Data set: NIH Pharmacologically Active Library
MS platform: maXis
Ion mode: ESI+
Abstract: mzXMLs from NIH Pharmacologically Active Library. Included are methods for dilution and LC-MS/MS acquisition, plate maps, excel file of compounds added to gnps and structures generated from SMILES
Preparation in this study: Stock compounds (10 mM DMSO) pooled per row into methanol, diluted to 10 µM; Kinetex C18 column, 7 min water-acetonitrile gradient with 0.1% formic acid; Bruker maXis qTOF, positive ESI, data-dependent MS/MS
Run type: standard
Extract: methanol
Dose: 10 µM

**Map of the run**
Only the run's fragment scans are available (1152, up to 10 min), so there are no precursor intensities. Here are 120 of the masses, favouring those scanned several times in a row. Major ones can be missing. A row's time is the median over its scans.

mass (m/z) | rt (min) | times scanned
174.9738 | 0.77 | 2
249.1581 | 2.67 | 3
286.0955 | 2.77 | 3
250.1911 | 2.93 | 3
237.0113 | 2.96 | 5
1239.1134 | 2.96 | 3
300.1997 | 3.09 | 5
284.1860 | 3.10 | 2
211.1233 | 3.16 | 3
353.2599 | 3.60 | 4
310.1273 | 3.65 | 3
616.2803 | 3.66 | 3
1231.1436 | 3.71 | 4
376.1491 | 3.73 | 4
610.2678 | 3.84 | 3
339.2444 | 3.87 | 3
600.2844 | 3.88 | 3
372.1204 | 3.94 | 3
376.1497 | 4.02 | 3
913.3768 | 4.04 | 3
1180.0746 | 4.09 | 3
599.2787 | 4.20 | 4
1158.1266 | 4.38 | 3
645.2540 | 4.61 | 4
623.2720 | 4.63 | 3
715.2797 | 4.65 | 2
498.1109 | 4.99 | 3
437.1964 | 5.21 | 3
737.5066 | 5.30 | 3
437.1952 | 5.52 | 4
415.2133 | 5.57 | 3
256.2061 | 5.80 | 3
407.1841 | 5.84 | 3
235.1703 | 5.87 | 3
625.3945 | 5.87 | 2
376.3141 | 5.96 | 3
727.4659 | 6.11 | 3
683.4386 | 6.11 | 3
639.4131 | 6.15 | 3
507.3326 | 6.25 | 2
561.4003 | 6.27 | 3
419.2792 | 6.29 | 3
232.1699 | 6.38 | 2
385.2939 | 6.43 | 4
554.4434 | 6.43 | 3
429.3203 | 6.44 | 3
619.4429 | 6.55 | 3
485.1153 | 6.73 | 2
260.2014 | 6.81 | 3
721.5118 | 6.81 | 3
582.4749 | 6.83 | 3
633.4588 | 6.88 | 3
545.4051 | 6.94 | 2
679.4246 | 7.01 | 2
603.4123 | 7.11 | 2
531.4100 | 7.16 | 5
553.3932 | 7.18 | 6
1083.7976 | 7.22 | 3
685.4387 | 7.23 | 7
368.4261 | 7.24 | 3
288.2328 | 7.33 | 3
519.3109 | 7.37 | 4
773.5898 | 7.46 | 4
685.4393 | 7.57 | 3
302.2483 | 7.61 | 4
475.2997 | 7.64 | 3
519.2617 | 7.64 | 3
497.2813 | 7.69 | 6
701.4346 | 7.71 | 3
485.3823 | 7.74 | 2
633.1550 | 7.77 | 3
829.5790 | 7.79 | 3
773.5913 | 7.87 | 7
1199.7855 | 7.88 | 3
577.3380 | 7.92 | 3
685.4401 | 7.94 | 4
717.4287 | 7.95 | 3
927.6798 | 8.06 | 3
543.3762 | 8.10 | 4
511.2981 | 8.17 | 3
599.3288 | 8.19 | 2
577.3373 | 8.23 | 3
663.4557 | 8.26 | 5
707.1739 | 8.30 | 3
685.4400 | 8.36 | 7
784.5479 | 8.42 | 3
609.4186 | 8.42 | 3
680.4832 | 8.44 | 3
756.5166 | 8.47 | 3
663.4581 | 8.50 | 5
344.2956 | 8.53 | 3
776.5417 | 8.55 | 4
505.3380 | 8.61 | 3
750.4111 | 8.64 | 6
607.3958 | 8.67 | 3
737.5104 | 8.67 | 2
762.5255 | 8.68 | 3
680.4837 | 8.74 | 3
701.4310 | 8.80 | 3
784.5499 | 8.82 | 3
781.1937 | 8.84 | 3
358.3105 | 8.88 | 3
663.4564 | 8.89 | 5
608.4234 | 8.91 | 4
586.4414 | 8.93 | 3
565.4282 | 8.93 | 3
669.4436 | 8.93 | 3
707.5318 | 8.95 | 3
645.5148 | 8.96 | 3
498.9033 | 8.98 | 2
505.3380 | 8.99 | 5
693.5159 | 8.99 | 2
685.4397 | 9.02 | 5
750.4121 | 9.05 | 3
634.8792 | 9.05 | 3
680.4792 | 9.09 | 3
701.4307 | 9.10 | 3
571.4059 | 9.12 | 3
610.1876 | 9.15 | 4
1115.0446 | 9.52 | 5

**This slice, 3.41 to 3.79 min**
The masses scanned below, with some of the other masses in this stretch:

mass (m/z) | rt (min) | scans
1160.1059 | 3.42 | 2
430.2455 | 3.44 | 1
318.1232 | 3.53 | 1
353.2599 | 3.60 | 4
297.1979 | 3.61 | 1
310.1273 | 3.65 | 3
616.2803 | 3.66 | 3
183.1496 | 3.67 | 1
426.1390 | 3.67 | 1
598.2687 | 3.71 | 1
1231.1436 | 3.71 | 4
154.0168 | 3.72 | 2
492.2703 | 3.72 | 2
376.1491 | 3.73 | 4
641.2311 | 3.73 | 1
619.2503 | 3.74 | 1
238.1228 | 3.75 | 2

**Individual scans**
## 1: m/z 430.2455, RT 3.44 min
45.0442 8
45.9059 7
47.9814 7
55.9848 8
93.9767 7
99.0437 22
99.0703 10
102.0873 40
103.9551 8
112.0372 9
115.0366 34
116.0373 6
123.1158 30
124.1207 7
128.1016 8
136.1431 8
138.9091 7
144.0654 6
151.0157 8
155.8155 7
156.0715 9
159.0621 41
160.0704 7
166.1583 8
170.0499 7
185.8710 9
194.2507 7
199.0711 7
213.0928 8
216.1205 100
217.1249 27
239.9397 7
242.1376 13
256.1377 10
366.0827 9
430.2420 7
Likely COC(=O)CCC(=O)OCCN1C(C)(C)CC(OC(=O)CCC(=O)OC)CC1(C)C (C21H35NO8, [M+H]+). This scan alone may not settle the call.
Assigned peaks: 99.0437 C5H7O2+; 112.0372 C5H6NO2+; 123.1158 C9H15+; 144.0654 C6H10NO3+; 166.1583 C11H20N+; 213.0928 C14H13O2+; 216.1205 C10H18NO4+; 242.1376 C12H20NO4+ (loss of C9H16O4); 256.1377 C9H22NO7+ (loss of C12H14O); 430.2420 precursor
Possible structures for C21H35NO8 [M+H]+ (probability): COC(=O)CCC(=O)OCCN1C(C)(C)CC(OC(=O)CCC(=O)OC)CC1(C)C 0.71; something else 0.29

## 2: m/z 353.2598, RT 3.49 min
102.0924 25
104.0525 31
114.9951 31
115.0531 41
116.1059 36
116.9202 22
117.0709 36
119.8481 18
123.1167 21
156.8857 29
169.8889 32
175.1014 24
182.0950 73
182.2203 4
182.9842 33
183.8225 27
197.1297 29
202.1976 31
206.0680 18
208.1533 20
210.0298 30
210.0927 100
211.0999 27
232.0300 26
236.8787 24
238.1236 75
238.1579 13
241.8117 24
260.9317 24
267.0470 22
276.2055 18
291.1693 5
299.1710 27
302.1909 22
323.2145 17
Best ion formula, uncertain: C23H33N2O+. Much of the strong signal is not assigned to this ion.

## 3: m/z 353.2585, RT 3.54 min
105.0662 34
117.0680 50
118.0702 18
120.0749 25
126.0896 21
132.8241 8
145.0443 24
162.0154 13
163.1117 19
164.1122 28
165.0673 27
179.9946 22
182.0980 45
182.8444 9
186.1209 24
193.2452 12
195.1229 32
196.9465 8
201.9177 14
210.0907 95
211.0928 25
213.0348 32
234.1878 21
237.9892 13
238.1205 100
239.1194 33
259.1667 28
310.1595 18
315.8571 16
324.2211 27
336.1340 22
Composition C23H33N2O+; not identified further. Much of the strong signal is not assigned to this ion.

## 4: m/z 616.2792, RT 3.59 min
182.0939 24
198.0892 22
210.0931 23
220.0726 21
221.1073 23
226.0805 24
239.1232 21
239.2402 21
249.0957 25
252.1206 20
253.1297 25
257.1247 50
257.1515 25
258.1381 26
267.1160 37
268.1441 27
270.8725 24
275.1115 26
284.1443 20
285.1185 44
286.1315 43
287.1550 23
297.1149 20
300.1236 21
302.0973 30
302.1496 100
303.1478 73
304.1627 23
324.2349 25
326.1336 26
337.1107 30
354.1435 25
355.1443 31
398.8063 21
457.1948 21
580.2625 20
Best ion formula, uncertain: C33H38N5O7+. This scan alone may not settle the call.
Assigned peaks: 210.0931 C14H12NO+; 221.1073 C15H13N2+; 226.0805 C9H12N3O4+; 239.1232 C8H19N2O6+; 258.1381 C6H20N5O6+; 268.1441 C16H18N3O+; 285.1185 C11H17N4O5+; 326.1336 C14H20N3O6+; 355.1443 C23H19N2O2+
Possible structures for C33H37N5O7 [M+H]+ (probability): CN1CC(C(=O)NC2(C)OC3(O)C4CCCN4C(=O)C(Cc4ccccc4)N3C2=O)CC2c3cccc(NC=O)c3C(=O)CC21 0.17; CN1CC(O)(C(=O)NC2(C)OC3(O)C4CCCN4C(=O)C(Cc4ccccc4)N3C2=O)C(O)C2=C3C=CC=C4NC=C(CC21)C43 0.12; something else 0.71

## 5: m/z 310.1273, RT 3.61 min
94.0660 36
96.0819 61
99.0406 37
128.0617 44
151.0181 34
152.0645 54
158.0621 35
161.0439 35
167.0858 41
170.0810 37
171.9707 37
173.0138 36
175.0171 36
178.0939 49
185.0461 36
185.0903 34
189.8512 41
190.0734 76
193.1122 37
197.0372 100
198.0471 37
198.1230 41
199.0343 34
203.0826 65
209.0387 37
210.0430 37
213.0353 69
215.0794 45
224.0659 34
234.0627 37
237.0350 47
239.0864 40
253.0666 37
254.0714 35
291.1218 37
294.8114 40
Best ion formula, uncertain: C19H20NOS+. Much of the strong signal is not assigned to this ion.

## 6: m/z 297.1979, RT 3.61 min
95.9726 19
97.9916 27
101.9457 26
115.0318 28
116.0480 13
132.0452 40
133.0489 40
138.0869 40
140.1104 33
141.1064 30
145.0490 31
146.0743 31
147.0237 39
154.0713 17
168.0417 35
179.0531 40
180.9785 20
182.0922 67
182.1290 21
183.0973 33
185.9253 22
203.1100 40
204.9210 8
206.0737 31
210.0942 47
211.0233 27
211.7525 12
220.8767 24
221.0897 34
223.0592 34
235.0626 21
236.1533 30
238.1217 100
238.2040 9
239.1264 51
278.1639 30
Best ion formula, uncertain: C19H25N2O+. Much of the strong signal is not assigned to this ion.

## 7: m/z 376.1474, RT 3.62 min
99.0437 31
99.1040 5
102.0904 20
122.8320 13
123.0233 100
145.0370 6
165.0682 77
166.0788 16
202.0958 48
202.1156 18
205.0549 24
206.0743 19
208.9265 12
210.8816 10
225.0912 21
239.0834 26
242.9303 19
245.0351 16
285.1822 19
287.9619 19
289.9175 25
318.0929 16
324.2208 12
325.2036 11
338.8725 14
[M+H]+ of C21H23ClFNO2; best candidate, uncertain: Haloperidol, O=C(CCCN1CCC(O)(c2ccc(Cl)cc2)CC1)c1ccc(F)cc1.
Assigned peaks: 99.0437 C5H7O2+; 102.0904 C5H12NO+; 166.0788 C7H14ClFN+; 225.0912 C15H13O2+ (loss of C6H11ClFN); 245.0351 C14H10ClO2+ (loss of C7H14FN)
Possible structures for C21H23ClFNO2 [M+H]+ (probability): Haloperidol, O=C(CCCN1CCC(O)(c2ccc(Cl)cc2)CC1)c1ccc(F)cc1 0.62; O=C(CCCN1CCC(O)(c2ccc(Cl)cc2)CC1)c1ccccc1F 0.07; something else 0.31

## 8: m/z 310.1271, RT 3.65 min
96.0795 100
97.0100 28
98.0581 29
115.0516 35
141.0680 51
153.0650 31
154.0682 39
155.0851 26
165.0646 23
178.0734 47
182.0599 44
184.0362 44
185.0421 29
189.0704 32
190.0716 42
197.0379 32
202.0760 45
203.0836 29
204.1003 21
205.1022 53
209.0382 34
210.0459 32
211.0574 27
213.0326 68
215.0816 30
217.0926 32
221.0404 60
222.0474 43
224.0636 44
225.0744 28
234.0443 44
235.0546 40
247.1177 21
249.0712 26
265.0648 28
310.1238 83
[M+H]+ of C19H19NOS; best candidate, uncertain: Ketotifen, CN1CCC(=C2c3ccccc3CC(=O)c3sccc32)CC1.
Assigned peaks: 96.0795 C6H10N+; 97.0100 C5H5S+; 98.0581 C5H8NO+; 141.0680 C11H9+ (loss of C8H11NOS); 154.0682 C8H12NS+ (loss of C11H8O); 155.0851 C12H11+ (loss of C7H9NOS); 182.0599 C12H8NO+ (loss of C7H12S); 185.0421 C12H9S+ (loss of C7H11NO); 189.0704 C15H9+ (loss of C4H11NOS); 203.0836 C16H11+ (loss of C3H9NOS); 211.0574 C14H11S+ (loss of C5H9NO); 221.0404 C15H9S+ (loss of C4H11NO); 225.0744 C15H13S+ (loss of C4H7NO); 235.0546 C16H11S+ (loss of C3H9NO); 249.0712 C17H13S+ (loss of C2H7NO); 265.0648 C17H13OS+ (loss of C2H7N); 310.1238 precursor
Possible structures for C19H19NOS [M+H]+ (probability): Ketotifen, CN1CCC(=C2c3ccccc3CC(=O)c3sccc32)CC1 0.56; CN1CCC(c2c3ccccc3cc(=O)c3sccc23)CC1 0.25; something else 0.19

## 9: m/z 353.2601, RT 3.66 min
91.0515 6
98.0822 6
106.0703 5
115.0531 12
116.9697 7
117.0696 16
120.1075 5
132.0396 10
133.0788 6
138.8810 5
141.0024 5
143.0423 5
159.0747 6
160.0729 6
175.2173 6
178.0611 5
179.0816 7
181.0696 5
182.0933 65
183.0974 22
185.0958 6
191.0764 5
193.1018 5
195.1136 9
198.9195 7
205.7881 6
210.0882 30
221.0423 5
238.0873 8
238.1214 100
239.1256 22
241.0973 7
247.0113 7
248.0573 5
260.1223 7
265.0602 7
Composition C23H33N2O+; not identified further. Much of the strong signal is not assigned to this ion.

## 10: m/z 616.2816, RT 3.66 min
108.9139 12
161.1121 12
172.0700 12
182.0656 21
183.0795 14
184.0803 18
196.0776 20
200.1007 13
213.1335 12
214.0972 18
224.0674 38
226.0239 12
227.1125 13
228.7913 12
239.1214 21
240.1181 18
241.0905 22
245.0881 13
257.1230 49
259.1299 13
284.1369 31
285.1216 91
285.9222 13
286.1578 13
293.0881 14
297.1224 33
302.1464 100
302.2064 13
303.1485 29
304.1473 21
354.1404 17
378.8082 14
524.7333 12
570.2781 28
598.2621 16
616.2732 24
Best ion formula, uncertain: C33H38N5O7+. This scan alone may not settle the call.
Assigned peaks: 172.0700 C6H10N3O3+; 183.0795 C13H11O+; 213.1335 C9H17N4O2+; 214.0972 C12H12N3O+; 239.1214 C8H19N2O6+; 240.1181 C7H18N3O6+; 241.0905 C9H13N4O4+; 245.0881 C8H13N4O5+; 257.1230 C10H17N4O4+; 297.1224 C17H17N2O3+; 302.2064 C14H28N3O4+; 304.1473 C12H22N3O6+; 598.2621 C33H36N5O6+ (loss of H2O); 616.2732 precursor
Possible structures for C33H37N5O7 [M+H]+ (probability): CN1CC(C(=O)NC2(C)OC3(O)C4CCCN4C(=O)C(Cc4ccccc4)N3C2=O)CC2c3cccc(NC=O)c3C(=O)CC21 0.14; CN1CC(O)(C(=O)NC2(C)OC3(O)C4CCCN4C(=O)C(Cc4ccccc4)N3C2=O)C(O)C2=C3C=CC=C4NC=C(CC21)C43 0.10; something else 0.76

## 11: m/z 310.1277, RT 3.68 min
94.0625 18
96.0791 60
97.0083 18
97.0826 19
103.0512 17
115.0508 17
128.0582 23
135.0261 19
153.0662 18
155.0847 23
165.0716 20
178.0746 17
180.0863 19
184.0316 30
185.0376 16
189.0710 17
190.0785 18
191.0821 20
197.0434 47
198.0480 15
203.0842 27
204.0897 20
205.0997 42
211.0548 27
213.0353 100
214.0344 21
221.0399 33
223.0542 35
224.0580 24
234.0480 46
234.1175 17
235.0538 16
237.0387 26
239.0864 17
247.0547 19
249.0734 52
C19H20NOS+; most likely C19H19NOS as [M+H]+. No structure assigned. This scan alone may not settle the call.
Assigned peaks: 96.0791 C6H10N+; 135.0261 C8H7S+ (loss of C11H13NO); 155.0847 C12H11+ (loss of C7H9NOS); 165.0716 C10H13S+ (loss of C9H7NO); 197.0434 C13H9S+ (loss of C6H11NO); 203.0842 C16H11+ (loss of C3H9NOS); 205.0997 C16H13+ (loss of C3H7NOS); 211.0548 C14H11S+ (loss of C5H9NO); 213.0353 C13H9OS+ (loss of C6H11N); 221.0399 C15H9S+ (loss of C4H11NO); 237.0387 C15H9OS+ (loss of C4H11N); 239.0864 C16H15S+ (loss of C3H5NO); 247.0547 C17H11S+; 249.0734 C17H13S+ (loss of C2H7NO)
Possible structures for C19H19NOS [M+H]+ (probability): Ketotifen, CN1CCC(=C2c3ccccc3CC(=O)c3sccc32)CC1 0.26; CN1CCC(=C2c3ccccc3C(O)=Cc3ccsc32)CC1 0.05; 9-(1-methylpiperidin-4-ylidene)thioxanthene 10-oxide, CN1CCC(=C2c3ccccc3S(=O)c3ccccc32)CC1 0.04; something else 0.65

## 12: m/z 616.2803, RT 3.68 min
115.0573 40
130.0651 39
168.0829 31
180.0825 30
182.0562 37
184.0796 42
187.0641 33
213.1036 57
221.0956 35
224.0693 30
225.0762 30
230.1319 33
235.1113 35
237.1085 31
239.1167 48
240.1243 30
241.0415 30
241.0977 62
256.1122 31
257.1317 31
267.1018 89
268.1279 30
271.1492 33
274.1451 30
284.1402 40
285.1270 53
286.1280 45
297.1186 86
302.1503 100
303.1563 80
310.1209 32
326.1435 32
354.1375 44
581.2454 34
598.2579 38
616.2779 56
Best ion formula, uncertain: C33H38N5O7+. This scan alone may not settle the call.
Assigned peaks: 130.0651 C9H8N+; 182.0562 C7H8N3O3+; 213.1036 C13H13N2O+; 221.0956 C16H13O+; 224.0693 C14H10NO2+; 235.1113 C17H15O+; 237.1085 C8H17N2O6+; 239.1167 C15H15N2O+; 267.1018 C17H15O3+; 268.1279 C12H18N3O4+; 285.1270 C21H17O+; 297.1186 C12H17N4O5+; 326.1435 C13H20N5O5+; 598.2579 C33H36N5O6+ (loss of H2O); 616.2779 precursor
Possible structures for C33H37N5O7 [M+H]+ (probability): CN1CC(C(=O)NC2(C)OC3(O)C4CCCN4C(=O)C(Cc4ccccc4)N3C2=O)CC2c3cccc(NC=O)c3C(=O)CC21 0.17; CN1CC(O)(C(=O)NC2(C)OC3(O)C4CCCN4C(=O)C(Cc4ccccc4)N3C2=O)C(O)C2=C3C=CC=C4NC=C(CC21)C43 0.12; something else 0.71

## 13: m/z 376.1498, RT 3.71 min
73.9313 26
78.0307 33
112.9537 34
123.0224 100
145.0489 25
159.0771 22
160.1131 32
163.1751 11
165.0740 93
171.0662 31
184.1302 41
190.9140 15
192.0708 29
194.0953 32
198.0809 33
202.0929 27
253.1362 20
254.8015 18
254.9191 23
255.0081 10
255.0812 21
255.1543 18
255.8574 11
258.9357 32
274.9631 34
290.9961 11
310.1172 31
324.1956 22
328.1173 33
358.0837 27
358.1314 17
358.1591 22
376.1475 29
[M+H]+ of C21H23ClFNO2; best candidate, uncertain: Haloperidol, O=C(CCCN1CCC(O)(c2ccc(Cl)cc2)CC1)c1ccc(F)cc1. Much of the strong signal is not assigned to this ion.

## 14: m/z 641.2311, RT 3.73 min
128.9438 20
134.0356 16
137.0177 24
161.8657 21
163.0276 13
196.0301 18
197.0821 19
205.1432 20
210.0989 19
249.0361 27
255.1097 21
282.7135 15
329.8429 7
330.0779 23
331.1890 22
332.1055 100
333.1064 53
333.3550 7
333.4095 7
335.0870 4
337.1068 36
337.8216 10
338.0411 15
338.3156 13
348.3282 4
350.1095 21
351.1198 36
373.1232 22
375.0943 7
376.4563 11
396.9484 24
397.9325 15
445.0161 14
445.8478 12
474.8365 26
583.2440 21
Elutes with scan 8, and together they fit one molecule, C19H19NOS, as [M+H]+ there and [2M+Na]+ here. That would make the ion C38H38N2NaO2S2+.
Assigned peaks: 128.9438 C2H2NaOS2+; 137.0177 C6H5N2S+; 210.0989 C8H20NOS2+

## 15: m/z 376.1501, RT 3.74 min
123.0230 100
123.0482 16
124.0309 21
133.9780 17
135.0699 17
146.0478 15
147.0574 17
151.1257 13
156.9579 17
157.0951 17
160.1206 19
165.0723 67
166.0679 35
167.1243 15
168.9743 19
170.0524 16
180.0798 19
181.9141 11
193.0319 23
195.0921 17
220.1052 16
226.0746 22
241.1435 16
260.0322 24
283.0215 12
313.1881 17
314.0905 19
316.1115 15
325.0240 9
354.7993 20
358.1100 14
[M+H]+ of C21H23ClFNO2; best candidate, uncertain: Haloperidol, O=C(CCCN1CCC(O)(c2ccc(Cl)cc2)CC1)c1ccc(F)cc1.
Assigned peaks: 124.0309 C4H8ClFN+; 147.0574 C7H12ClO+; 165.0723 C10H10FO+; 167.1243 C11H16F+; 314.0905 C18H17ClNO2+ (loss of C3H7F); 316.1115 C18H19ClNO2+ (loss of C3H5F)
Possible structures for C21H23ClFNO2 [M+H]+ (probability): Haloperidol, O=C(CCCN1CCC(O)(c2ccc(Cl)cc2)CC1)c1ccc(F)cc1 0.62; O=C(CCCN1CCC(O)(c2ccc(Cl)cc2)CC1)c1ccccc1F 0.06; something else 0.32

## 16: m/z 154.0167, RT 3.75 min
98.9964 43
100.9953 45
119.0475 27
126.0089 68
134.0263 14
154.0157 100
Best ion formula, uncertain: C6H5ClN3+. Much of the strong signal is not assigned to this ion.

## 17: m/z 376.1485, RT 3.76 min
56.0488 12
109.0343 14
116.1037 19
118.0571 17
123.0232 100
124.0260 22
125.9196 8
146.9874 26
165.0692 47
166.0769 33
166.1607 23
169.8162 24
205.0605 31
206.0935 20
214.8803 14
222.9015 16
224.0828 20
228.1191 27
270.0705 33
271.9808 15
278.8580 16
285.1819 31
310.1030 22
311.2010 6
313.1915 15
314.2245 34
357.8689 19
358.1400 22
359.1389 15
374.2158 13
[M+H]+ of C21H23ClFNO2; best candidate, uncertain: Haloperidol, O=C(CCCN1CCC(O)(c2ccc(Cl)cc2)CC1)c1ccc(F)cc1. Class: Organooxygen compounds.
Assigned peaks: 56.0488 C3H6N+; 228.1191 C15H15FN+ (loss of C6H9ClO2); 270.0705 C13H14ClFNO2+ (loss of C8H10); 310.1030 C16H18ClFNO2+ (loss of C5H6); 358.1400 C21H22ClFNO+ (loss of H2O)
Possible structures for C21H23ClFNO2 [M+H]+ (probability): Haloperidol, O=C(CCCN1CCC(O)(c2ccc(Cl)cc2)CC1)c1ccc(F)cc1 0.62; O=C(CCCN1CCC(O)(c2ccc(Cl)cc2)CC1)c1ccccc1F 0.08; something else 0.30

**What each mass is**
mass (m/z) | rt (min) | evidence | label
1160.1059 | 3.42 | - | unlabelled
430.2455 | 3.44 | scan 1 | likely COC(=O)CCC(=O)OCCN1C(C)(C)CC(OC(=O)CCC(=O)OC)CC1(C)C, C21H35NO8 [M+H]+, usually a lab contaminant
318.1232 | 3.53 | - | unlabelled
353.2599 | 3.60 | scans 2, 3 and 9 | tentatively C23H33N2O+ (the spectrum may be mixed)
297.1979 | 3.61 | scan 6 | tentatively C19H25N2O+ (the spectrum may be mixed)
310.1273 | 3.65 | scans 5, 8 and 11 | tentatively Ketotifen, C19H19NOS [M+H]+
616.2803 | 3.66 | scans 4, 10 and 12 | tentatively C33H38N5O7+
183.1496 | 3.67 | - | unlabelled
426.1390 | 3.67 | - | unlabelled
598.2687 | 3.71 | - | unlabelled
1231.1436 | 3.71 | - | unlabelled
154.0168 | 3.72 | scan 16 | tentatively C6H5ClN3+ (the spectrum may be mixed)
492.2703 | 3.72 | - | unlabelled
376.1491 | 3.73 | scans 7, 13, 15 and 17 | tentatively Haloperidol, C21H23ClFNO2 [M+H]+
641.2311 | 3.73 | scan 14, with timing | probably [2M+Na]+ of the molecule that gives 310.1273 (tentatively Ketotifen)
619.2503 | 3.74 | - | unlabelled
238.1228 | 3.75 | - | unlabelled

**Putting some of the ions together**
- At 3.65 min, 2 masses probably come from one molecule, tentatively Ketotifen (C19H19NOS): 310.1273 [M+H]+ and 641.2311 [2M+Na]+.